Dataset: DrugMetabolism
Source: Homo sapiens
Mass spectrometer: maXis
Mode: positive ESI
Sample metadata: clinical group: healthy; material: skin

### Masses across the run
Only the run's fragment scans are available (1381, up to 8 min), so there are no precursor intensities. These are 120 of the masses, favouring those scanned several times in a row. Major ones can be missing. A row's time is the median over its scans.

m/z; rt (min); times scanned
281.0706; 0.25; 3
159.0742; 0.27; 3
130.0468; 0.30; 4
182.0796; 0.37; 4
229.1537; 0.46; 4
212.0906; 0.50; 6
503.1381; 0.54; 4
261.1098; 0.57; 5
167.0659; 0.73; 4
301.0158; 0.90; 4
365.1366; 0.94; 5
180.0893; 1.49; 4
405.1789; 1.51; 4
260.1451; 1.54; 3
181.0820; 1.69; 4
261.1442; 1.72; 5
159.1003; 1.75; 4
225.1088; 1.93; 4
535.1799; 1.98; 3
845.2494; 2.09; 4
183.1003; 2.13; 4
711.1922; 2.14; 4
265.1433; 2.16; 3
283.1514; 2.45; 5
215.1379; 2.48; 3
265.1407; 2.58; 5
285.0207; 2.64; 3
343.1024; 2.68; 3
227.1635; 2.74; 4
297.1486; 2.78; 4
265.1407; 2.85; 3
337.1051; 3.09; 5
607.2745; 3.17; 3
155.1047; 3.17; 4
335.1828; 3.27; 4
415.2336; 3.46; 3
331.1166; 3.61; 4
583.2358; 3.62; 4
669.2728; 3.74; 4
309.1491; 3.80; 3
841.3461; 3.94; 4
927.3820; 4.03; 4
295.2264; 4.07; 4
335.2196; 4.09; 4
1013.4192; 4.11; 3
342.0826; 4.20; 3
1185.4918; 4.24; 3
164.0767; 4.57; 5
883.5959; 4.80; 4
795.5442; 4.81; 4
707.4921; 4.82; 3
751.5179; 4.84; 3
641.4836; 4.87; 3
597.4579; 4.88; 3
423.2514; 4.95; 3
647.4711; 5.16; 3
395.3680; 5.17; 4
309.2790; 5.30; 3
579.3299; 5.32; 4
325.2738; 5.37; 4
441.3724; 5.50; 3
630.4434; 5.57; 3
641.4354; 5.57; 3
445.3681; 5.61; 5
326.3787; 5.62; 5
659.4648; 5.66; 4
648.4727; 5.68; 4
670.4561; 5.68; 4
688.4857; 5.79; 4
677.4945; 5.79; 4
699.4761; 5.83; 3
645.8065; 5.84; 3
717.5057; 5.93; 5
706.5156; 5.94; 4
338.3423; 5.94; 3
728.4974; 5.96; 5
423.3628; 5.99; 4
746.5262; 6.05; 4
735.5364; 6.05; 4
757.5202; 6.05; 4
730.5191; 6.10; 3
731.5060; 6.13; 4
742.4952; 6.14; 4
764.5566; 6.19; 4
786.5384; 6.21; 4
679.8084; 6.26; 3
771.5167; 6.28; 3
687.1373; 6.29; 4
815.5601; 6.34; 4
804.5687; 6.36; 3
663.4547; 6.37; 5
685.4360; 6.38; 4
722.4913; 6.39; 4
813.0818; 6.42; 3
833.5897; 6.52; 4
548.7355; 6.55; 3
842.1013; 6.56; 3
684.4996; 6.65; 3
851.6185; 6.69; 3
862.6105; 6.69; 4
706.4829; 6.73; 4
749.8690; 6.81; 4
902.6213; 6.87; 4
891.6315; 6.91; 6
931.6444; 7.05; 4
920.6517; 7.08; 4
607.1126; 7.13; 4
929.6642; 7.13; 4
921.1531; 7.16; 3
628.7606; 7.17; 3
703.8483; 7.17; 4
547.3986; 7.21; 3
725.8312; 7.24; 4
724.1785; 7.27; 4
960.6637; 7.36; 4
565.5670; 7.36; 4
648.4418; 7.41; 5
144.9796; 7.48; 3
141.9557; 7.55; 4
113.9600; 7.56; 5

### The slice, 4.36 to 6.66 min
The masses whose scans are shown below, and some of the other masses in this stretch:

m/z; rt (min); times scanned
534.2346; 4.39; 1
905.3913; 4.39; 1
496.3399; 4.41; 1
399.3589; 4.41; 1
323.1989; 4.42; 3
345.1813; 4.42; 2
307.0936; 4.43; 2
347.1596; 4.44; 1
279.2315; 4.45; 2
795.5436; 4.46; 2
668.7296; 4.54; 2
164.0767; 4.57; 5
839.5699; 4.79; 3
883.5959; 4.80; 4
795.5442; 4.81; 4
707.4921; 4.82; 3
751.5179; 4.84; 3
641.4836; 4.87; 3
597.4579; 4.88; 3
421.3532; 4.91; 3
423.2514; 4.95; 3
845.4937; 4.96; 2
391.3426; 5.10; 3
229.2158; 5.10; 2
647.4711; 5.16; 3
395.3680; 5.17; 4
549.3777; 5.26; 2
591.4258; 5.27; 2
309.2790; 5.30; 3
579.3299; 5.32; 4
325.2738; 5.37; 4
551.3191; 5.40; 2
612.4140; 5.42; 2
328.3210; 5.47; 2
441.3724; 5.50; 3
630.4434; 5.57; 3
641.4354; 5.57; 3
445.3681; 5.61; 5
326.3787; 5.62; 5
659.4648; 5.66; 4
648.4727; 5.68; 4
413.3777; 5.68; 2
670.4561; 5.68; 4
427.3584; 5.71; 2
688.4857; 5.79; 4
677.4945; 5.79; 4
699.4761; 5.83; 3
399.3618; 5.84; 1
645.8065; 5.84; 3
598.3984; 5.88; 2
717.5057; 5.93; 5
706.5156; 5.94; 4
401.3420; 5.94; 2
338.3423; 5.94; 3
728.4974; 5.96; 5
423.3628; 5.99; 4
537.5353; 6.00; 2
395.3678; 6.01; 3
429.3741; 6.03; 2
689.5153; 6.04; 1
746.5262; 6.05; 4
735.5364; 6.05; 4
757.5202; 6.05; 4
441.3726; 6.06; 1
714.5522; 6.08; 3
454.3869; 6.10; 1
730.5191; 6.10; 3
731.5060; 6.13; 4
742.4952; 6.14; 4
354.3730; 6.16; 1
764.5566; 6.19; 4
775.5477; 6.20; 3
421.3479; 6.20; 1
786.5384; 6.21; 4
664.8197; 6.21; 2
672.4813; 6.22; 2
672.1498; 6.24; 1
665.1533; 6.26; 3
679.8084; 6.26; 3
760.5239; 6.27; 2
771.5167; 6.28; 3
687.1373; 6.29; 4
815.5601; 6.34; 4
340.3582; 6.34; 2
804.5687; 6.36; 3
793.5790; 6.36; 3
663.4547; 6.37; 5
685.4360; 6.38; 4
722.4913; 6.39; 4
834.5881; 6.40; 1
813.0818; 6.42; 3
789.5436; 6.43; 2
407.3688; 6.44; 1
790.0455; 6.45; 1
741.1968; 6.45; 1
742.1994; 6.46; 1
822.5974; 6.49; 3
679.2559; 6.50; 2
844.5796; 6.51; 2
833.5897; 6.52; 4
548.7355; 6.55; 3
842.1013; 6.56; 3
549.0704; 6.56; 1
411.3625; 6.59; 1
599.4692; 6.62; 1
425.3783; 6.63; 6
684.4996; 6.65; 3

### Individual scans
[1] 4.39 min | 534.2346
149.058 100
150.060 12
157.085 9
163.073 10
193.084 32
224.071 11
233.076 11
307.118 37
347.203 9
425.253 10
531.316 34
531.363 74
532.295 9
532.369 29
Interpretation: Likely formula C27H32O10 ([M+NH4]+, ion C27H36NO10+). Likely class: Benzene and substituted derivatives. A better scan would help confirm this.
Ranked candidates for C27H32O10 [M+NH4]+: O=C(CCCC(=O)OCCOCCOC(=O)c1ccccc1)OCCOCCOC(=O)c1ccccc1 (in silico) (0.18) | other (0.82)
Fragment ions: 149.058 C9H9O2+ | 157.085 C8H13O3+ | 163.073 C10H11O2+ | 193.084 C11H13O3+ | 224.071 C14H10NO2+ | 307.118 C16H19O6+

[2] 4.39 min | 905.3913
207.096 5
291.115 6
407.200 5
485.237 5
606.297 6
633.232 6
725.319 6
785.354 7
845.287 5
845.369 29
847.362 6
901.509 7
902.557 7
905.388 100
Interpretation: Mass differences fit C2H4O2 to 845.369, C6H12O6 to 725.319. No confident formula. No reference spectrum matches.

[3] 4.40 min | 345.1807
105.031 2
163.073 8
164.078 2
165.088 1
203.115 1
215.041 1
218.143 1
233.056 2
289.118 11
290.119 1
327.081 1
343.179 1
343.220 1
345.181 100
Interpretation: Likely formula C19H24N2O4 ([M+H]+, ion C19H25N2O4+). A better scan would help confirm this.
Fragment ions: 105.031 C2H5N2O3+ | 163.073 C10H11O2+ | 233.056 C11H9N2O4+ | 289.118 C15H17N2O4+ (loss of C4H8)

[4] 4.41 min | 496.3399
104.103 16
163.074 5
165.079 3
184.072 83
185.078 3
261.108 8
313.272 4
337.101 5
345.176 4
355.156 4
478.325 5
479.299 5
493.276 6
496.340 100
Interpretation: Composition C24H51NO7P+; not identified further.
Fragment ions: 163.074 C10H11O2+ | 184.072 C5H15NO4P+ | 261.108 C8H22O7P+ | 313.272 C19H37O3+ | 478.325 C24H49NO6P+ (loss of H2O) | 496.340 C24H51NO7P+ (precursor)

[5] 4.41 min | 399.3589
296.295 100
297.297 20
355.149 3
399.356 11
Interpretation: Likely pendecamaine, CCCCCCCCCCCCCCCC(=O)NCCC[N+](C)(C)CC(=O)[O-] or a close isomer (C23H46N2O3, [M+H]+).
Fragment ions: 296.295 C19H38NO+ | 399.356 C23H47N2O3+ (precursor)

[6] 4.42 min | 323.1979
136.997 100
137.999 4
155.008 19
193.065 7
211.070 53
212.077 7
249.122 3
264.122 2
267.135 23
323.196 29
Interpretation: Ion formula probably C15H32O5P+. A better scan would help confirm this.

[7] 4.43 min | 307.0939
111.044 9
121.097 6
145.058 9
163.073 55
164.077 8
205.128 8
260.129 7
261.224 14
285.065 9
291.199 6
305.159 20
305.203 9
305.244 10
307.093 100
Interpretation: Ion formula probably C17H16NaO4+.

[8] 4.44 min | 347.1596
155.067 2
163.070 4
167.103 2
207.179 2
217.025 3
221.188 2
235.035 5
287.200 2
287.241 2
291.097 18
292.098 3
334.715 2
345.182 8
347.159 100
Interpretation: Ion formula probably C14H29NaO6P+. A better scan would help confirm this.
Fragment ions: 155.067 C6H12NaO3+ | 167.103 C8H16NaO2+ | 221.188 C13H26NaO+ | 235.035 C6H13NaO6P+ | 291.097 C10H21NaO6P+ (loss of C4H8) | 347.159 C14H29NaO6P+ (precursor)

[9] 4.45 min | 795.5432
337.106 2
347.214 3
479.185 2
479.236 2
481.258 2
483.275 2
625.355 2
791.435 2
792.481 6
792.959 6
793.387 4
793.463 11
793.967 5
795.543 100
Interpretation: Ion formula probably C39H80NaO14+. Another ion of the same compound would help confirm this.

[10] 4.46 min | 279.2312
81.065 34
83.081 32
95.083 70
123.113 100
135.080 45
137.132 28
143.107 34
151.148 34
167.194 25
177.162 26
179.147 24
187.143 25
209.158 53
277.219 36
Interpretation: Fragments with one fitting formula: 151.148 C11H19+, 137.132 C10H17+. No confident formula. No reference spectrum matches.

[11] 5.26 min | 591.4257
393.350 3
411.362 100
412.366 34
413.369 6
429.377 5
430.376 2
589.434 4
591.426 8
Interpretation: Likely formula C35H58O7 ([M+H]+, ion C35H59O7+).
Ranked candidates for C35H58O7 [M+H]+: CCC(CCC(C)C1CCC2C3C(=O)C=C4CC(OC5OC(CO)C(O)C(O)C5O)CCC4(C)C3CCC12C)C(C)C (0.47) | other (0.53)
Fragment ions: 411.362 C29H47O+ | 591.426 C35H59O7+ (precursor)

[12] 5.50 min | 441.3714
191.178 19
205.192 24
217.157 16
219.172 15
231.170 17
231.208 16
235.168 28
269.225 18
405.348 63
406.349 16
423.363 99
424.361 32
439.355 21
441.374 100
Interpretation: Likely formula C30H48O2 ([M+H]+, ion C30H49O2+).
Fragment ions: 191.178 C14H23+ | 205.192 C15H25+ | 217.157 C15H21O+ | 219.172 C15H23O+ | 231.208 C17H27+ | 235.168 C15H23O2+ | 269.225 C20H29+ | 405.348 C30H45+ (loss of 2 H2O) | 423.363 C30H47O+ (loss of H2O) | 441.374 C30H49O2+ (precursor)

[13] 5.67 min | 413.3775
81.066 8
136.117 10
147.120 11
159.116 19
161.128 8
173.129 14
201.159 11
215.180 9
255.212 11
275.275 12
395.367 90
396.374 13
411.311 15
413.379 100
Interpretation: Composition C29H49O+; not identified further.
Ranked candidates for C29H48O [M+H]+: 4,4-dimethyl-8,14-cholestadien-3beta-ol, CC(C)CCCC(C)C1CC=C2C3=C(CCC21C)C1(C)CCC(O)C(C)(C)C1CC3 (0.14) | other (0.86)
Fragment ions: 159.116 C12H15+ | 215.180 C16H23+ | 255.212 C19H27+ | 275.275 C20H35+ | 395.367 C29H47+ (loss of H2O) | 413.379 C29H49O+ (precursor)

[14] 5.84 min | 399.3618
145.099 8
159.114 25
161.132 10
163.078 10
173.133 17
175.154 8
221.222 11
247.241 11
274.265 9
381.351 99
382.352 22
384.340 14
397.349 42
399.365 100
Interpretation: Composition C28H47O+; not identified further.
Ranked candidates for C28H46O [M+H]+: ergosta-5,7-dien-3betabeta-ol, CC(C)C(C)CCC(C)C1CCC2C3=CC=C4CC(O)CCC4(C)C3CCC21C (0.10) | 19-methyl-9,10-seco-5,7,10(19)-cholestatrien-3-ol, CC=C1CCC(O)CC1=CC=C1CCCC2(C)C1CCC2C(C)CCCC(C)C (0.09) | episterol, C=C(CCC(C)C1CCC2C3=CCC4CC(O)CCC4(C)C3CCC21C)C(C)C (0.09) | other (0.72)
Fragment ions: 161.132 C12H17+ | 173.133 C13H17+ | 247.241 C18H31+ | 381.351 C28H45+ (loss of H2O) | 399.365 C28H47O+ (precursor)

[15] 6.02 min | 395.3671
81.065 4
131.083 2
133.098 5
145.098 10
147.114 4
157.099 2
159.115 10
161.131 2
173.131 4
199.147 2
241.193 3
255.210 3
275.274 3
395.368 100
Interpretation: Ion formula probably C29H47+.
Ranked candidates: Ikshusterol, CCC(CCC(C)C1CCC2C3C(O)C=C4CC(O)CCC4(C)C3CCC12C)C(C)C as [M+H-2H2O]+ (0.19) | Stigmast-4-ene-3,6-diol, CCC(CCC(C)C1CCC2C3CC(O)C4=CC(O)CCC4(C)C3CCC12C)C(C)C as [M+H-2H2O]+ (0.04) | CCC(CCC(C)C1CCC2C3C=CC4=CC=CCC4(C)C3CCC12C)C(C)C as [M+H]+ (0.04) | other (0.73)
Fragment ions: 157.099 C12H13+ | 159.115 C12H15+ | 161.131 C12H17+ | 173.131 C13H17+ | 199.147 C15H19+ | 241.193 C18H25+ | 255.210 C19H27+ | 275.274 C20H35+ | 395.368 C29H47+ (precursor)

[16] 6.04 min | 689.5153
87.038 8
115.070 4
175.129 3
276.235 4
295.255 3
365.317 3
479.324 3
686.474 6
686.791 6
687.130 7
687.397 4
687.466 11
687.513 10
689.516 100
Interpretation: Ion formula probably C36H74NaO10+. Another ion of the same compound would help confirm this.

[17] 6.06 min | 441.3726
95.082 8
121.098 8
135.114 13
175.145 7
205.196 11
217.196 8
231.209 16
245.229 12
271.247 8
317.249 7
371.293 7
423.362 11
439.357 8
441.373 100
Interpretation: Composition C30H49O2+; not identified further.

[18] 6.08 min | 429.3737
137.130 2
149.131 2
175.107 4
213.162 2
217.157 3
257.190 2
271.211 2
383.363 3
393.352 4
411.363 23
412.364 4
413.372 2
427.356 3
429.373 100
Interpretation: Composition C29H49O2+; not identified further.
Fragment ions: 149.131 C11H17+ | 213.162 C16H21+ | 217.157 C15H21O+ | 257.190 C18H25O+ | 383.363 C28H47+ (loss of CH2O2) | 393.352 C29H45+ (loss of 2 H2O) | 411.363 C29H47O+ (loss of H2O) | 429.373 C29H49O2+ (precursor)

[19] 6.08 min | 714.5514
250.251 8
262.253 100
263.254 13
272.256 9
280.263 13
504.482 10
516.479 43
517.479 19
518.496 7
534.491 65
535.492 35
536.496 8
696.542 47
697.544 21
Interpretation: Tentatively the lipid HexCer 34:2;O3 (C40H75NO9, [M+H]+).
Fragment ions: 250.251 C17H32N+ | 262.253 C18H32N+ | 272.256 C16H34NO2+ | 280.263 C18H34NO+ | 516.479 C34H62NO2+ | 518.496 C34H64NO2+ | 534.491 C34H64NO3+ | 696.542 C40H74NO8+ (loss of H2O)

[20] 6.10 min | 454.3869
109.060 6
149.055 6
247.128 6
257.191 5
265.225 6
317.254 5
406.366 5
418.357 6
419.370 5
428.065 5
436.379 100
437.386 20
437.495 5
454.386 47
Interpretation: Ion formula probably C27H52NO4+.
Fragment ions: 406.366 C26H48NO2+ (loss of CH4O2) | 436.379 C27H50NO3+ (loss of H2O) | 454.386 C27H52NO4+ (precursor)

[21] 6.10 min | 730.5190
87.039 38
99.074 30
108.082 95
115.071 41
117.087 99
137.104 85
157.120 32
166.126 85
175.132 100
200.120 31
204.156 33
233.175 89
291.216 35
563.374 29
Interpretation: Ion formula probably C41H74NNaO6P+. Another ion of the same compound would help confirm this.

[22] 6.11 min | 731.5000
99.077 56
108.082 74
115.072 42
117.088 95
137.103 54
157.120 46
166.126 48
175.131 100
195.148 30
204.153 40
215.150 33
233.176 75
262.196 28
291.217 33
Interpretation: Ion formula probably C41H73NaO7P+. Another ion of the same compound would help confirm this.

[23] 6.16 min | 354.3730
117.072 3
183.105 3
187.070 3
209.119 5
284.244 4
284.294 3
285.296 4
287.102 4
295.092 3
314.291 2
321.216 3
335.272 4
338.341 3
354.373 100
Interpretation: Ion formula probably C23H48NO+. A better scan would help confirm this.

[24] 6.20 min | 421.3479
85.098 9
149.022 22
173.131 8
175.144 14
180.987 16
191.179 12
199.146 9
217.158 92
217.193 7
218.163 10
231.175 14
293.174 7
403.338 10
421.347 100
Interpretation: Ion formula probably C30H45O+.
Ranked candidates for C30H46O2 [M+H-H2O]+: CC(C)C1C(O)CC2(C)CCC3(C)C(=CCC4C5(C)C=CC(=O)C(C)(C)C5CCC43C)C12 (0.14) | other (0.86)
Fragment ions: 173.131 C13H17+ | 191.179 C14H23+ | 199.146 C15H19+ | 217.158 C15H21O+ | 217.193 C16H25+ | 231.175 C16H23O+ | 403.338 C30H43+ (loss of H2O) | 421.347 C30H45O+ (precursor)

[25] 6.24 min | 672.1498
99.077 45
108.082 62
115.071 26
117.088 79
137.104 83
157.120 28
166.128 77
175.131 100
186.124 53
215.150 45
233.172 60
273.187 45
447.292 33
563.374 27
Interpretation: Fragments with one fitting formula: 108.082 C7H10N+. No confident formula. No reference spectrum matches.

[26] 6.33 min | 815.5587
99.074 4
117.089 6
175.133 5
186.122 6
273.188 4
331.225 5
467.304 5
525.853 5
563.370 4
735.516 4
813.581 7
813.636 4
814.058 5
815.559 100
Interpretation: Ion formula probably C46H81NaO8P+. Another ion of the same compound would help confirm this.

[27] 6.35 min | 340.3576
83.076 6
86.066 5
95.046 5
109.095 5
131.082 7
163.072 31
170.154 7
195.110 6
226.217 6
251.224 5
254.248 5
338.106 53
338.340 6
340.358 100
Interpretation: Ion formula probably C22H46NO+. A better scan would help confirm this.

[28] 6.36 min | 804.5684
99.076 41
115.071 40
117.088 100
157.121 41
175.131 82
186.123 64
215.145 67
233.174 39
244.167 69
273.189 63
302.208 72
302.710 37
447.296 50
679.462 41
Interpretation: Ion formula probably C45H79N3O7P+. Another ion of the same compound would help confirm this.
Fragment ions: 157.121 C9H17O2+ | 175.131 C9H19O3+ | 186.123 C8H16N3O2+ | 679.462 C39H68O7P+

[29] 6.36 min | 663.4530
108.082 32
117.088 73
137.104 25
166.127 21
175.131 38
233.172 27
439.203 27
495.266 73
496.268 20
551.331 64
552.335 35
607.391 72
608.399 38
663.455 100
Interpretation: [M+H]+ of C42H63O4P; best candidate, uncertain: Tris(2,4-di-tert-butylphenyl)phosphate, CC(C)(C)c1ccc(OP(=O)(Oc2ccc(C(C)(C)C)cc2C(C)(C)C)Oc2ccc(C(C)(C)C)cc2C(C)(C)C)c(C(C)(C)C)c1. Likely class: Organic phosphoric acids and derivatives.
Ranked candidates for C42H63O4P [M+H]+: Tris(2,4-di-tert-butylphenyl)phosphate, CC(C)(C)c1ccc(OP(=O)(Oc2ccc(C(C)(C)C)cc2C(C)(C)C)Oc2ccc(C(C)(C)C)cc2C(C)(C)C)c(C(C)(C)C)c1 (0.60) | tris(2,6-ditert-butylphenyl) phosphate, CC(C)(C)c1cccc(C(C)(C)C)c1OP(=O)(Oc1c(C(C)(C)C)cccc1C(C)(C)C)Oc1c(C(C)(C)C)cccc1C(C)(C)C (0.06) | other (0.34)
Fragment ions: 439.203 C26H32O4P+ | 495.266 C30H40O4P+ | 551.331 C34H48O4P+ | 607.391 C38H56O4P+ (loss of C4H8) | 663.455 C42H64O4P+ (precursor)

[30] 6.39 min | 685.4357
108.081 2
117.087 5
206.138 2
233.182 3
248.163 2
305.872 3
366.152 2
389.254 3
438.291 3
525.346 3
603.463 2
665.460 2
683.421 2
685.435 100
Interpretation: Comes out with scan 29, and the two masses fit one molecule, C42H63O4P, as [M+H]+ there and [M+Na]+ here. That would make the ion C42H63NaO4P+.

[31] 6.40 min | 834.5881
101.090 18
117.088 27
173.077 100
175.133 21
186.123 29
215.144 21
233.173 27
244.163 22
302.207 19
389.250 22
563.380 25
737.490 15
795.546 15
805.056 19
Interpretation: Ion formula probably C48H83NO8P+. The selected precursor is its M+2 isotope peak.

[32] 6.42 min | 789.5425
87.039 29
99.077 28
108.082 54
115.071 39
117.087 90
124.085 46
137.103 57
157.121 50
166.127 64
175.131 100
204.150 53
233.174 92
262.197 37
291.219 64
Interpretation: Ion formula probably C46H78O8P+. Another ion of the same compound would help confirm this. Much of the strong signal is not assigned to this ion.

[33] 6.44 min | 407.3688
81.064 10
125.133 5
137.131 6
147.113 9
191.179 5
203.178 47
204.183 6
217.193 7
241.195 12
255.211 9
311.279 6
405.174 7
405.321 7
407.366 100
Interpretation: Composition C30H47+; not identified further. A better scan would help confirm this.
Fragment ions: 125.133 C9H17+ | 137.131 C10H17+ | 191.179 C14H23+ | 203.178 C15H23+ | 217.193 C16H25+ | 241.195 C18H25+ | 255.211 C19H27+ | 407.366 C30H47+ (precursor)

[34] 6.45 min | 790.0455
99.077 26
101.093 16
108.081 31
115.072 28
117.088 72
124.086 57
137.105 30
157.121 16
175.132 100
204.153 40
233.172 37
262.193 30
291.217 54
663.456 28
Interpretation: Fragments with one fitting formula: 108.081 C7H10N+. No confident formula. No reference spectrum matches.

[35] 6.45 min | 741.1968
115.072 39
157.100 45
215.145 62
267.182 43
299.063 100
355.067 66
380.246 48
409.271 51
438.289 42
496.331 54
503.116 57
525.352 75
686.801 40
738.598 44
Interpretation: Likely siloxane background ion. A better scan would help confirm this.

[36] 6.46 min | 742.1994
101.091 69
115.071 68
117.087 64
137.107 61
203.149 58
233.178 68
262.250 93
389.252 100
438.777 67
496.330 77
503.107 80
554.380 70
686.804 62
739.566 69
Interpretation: Likely siloxane background ion. A better scan would help confirm this.

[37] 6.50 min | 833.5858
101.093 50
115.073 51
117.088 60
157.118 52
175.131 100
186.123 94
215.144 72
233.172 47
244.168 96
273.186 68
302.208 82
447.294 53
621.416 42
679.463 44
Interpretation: Tentatively the lipid PC 40:7 (C48H82NO8P, [M+H]+). The selected precursor is its M+1 isotope peak.

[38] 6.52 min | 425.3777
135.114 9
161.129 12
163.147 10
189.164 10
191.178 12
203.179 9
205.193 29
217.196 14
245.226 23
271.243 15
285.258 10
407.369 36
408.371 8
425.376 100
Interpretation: Composition C30H49O+; not identified further.
Fragment ions: 163.147 C12H19+ | 189.164 C14H21+ | 191.178 C14H23+ | 203.179 C15H23+ | 205.193 C15H25+ | 217.196 C16H25+ | 245.226 C18H29+ | 271.243 C20H31+ | 285.258 C21H33+ | 407.369 C30H47+ (loss of H2O) | 425.376 C30H49O+ (precursor)

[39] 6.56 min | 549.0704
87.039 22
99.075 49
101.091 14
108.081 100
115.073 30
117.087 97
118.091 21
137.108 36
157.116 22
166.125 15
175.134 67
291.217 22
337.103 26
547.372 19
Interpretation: Fragments with one fitting formula: 137.108 C8H13N2+, 108.081 C7H10N+. No confident formula. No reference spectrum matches.

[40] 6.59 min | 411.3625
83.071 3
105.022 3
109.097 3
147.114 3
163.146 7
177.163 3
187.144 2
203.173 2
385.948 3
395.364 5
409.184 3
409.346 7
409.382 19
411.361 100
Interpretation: Ion formula probably C29H47O+. A better scan would help confirm this.

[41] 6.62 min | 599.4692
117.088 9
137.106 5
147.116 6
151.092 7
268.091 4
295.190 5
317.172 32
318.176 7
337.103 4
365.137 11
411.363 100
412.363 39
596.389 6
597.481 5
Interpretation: Ion formula probably C38H63O5+. A better scan would help confirm this.
Ranked candidates for C38H62O5 [M+H]+: CCC(CCC(C)C1CCC2C3C(=O)C=C4CC(OC(=O)CCCCCCCC(=O)O)CCC4(C)C3CCC12C)C(C)C (in silico) (0.10) | other (0.90)
Fragment ions: 147.116 C11H15+ | 295.190 C17H27O4+ | 317.172 C19H25O4+ | 411.363 C29H47O+

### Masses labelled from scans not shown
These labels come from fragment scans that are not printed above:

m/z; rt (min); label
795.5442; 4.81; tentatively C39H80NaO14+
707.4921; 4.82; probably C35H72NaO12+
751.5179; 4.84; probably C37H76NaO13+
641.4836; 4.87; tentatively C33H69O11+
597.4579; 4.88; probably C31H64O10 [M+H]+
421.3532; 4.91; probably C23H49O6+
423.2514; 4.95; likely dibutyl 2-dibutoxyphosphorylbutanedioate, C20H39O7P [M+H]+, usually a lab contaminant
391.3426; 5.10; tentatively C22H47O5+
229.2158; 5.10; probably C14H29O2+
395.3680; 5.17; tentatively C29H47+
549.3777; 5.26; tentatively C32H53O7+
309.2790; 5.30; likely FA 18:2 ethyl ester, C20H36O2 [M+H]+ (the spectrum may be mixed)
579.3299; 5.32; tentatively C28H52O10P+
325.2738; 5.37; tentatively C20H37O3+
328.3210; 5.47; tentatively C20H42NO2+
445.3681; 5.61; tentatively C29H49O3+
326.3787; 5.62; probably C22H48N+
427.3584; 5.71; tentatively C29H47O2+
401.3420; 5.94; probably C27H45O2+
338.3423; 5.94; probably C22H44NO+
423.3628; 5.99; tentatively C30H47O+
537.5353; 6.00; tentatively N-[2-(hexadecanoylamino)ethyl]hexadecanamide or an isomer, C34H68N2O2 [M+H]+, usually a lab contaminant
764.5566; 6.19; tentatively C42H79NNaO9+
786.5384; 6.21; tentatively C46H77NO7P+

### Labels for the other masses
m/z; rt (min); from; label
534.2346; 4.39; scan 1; probably C27H32O10 [M+NH4]+
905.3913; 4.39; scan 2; not assigned
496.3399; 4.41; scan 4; C24H51NO7P+
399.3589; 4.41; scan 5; likely pendecamaine or an isomer, C23H46N2O3 [M+H]+, usually a lab contaminant
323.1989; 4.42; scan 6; tentatively C15H32O5P+
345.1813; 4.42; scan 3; probably C19H24N2O4 [M+H]+
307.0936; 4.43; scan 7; tentatively C17H16NaO4+
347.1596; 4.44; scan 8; tentatively C14H29NaO6P+
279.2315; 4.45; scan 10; not assigned
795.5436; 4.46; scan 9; tentatively C39H80NaO14+
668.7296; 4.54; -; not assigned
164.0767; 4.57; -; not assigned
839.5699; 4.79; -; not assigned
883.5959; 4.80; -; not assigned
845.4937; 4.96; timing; probably [2M+H]+ of the molecule that gives 423.2514 (likely dibutyl 2-dibutoxyphosphorylbutanedioate), usually a lab contaminant
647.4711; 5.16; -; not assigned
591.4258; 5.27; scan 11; probably C35H58O7 [M+H]+
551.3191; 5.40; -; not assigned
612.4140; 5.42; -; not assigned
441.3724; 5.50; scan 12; probably C30H48O2 [M+H]+
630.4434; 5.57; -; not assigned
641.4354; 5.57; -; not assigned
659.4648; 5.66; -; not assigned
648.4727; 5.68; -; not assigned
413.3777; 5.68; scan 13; C29H49O+
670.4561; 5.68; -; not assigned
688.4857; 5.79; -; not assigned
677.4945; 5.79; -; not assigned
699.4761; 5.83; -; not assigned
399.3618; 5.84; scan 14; C28H47O+
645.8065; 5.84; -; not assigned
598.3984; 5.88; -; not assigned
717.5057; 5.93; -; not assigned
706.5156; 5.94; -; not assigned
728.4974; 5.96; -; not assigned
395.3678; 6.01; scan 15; tentatively C29H47+
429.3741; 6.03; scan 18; C29H49O2+
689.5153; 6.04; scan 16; tentatively C36H74NaO10+
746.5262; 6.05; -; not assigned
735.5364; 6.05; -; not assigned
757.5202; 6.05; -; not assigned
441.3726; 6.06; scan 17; probably C30H49O2+
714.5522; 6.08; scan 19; tentatively HexCer 34:2;O3, C40H75NO9 [M+H]+
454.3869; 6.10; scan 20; tentatively C27H52NO4+
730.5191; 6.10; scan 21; tentatively C41H74NNaO6P+
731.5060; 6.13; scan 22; tentatively C41H73NaO7P+
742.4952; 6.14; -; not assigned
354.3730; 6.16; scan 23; tentatively C23H48NO+
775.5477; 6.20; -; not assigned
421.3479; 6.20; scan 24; tentatively C30H45O+
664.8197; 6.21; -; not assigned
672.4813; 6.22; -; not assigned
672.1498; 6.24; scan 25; not assigned
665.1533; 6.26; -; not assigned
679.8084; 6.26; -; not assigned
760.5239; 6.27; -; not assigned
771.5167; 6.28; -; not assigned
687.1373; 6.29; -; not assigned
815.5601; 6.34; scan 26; tentatively C46H81NaO8P+
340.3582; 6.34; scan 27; tentatively C22H46NO+
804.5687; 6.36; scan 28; tentatively C45H79N3O7P+
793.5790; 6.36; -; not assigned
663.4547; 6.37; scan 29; tentatively Tris(2,4-di-tert-butylphenyl)phosphate, C42H63O4P [M+H]+, usually a lab contaminant
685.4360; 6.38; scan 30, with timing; probably [M+Na]+ of the molecule that gives 663.4547 (tentatively Tris(2,4-di-tert-butylphenyl)phosphate), usually a lab contaminant
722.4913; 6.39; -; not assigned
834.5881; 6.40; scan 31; perhaps an isotope peak of C48H83NO8P+
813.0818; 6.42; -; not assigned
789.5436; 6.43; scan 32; tentatively C46H78O8P+ (the spectrum may be mixed)
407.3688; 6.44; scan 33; probably C30H47+
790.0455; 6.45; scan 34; not assigned
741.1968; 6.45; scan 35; probably a siloxane background ion
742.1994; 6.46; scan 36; probably a siloxane background ion
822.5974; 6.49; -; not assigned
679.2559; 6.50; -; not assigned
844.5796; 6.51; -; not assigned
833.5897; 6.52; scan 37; perhaps an isotope peak of C48H83NO8P+
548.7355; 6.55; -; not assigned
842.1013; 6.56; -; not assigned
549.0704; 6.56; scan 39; not assigned
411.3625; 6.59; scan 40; tentatively C29H47O+
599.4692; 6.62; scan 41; tentatively C38H63O5+
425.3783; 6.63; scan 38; C30H49O+
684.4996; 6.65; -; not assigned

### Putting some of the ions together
- At 4.95 min, 2 masses probably come from one molecule, likely dibutyl 2-dibutoxyphosphorylbutanedioate (C20H39O7P), usually a lab contaminant: 423.2514 [M+H]+ and 845.4937 [2M+H]+.
- At 6.37 min, 2 masses probably come from one molecule, tentatively Tris(2,4-di-tert-butylphenyl)phosphate (C42H63O4P), usually a lab contaminant: 663.4547 [M+H]+ and 685.4360 [M+Na]+.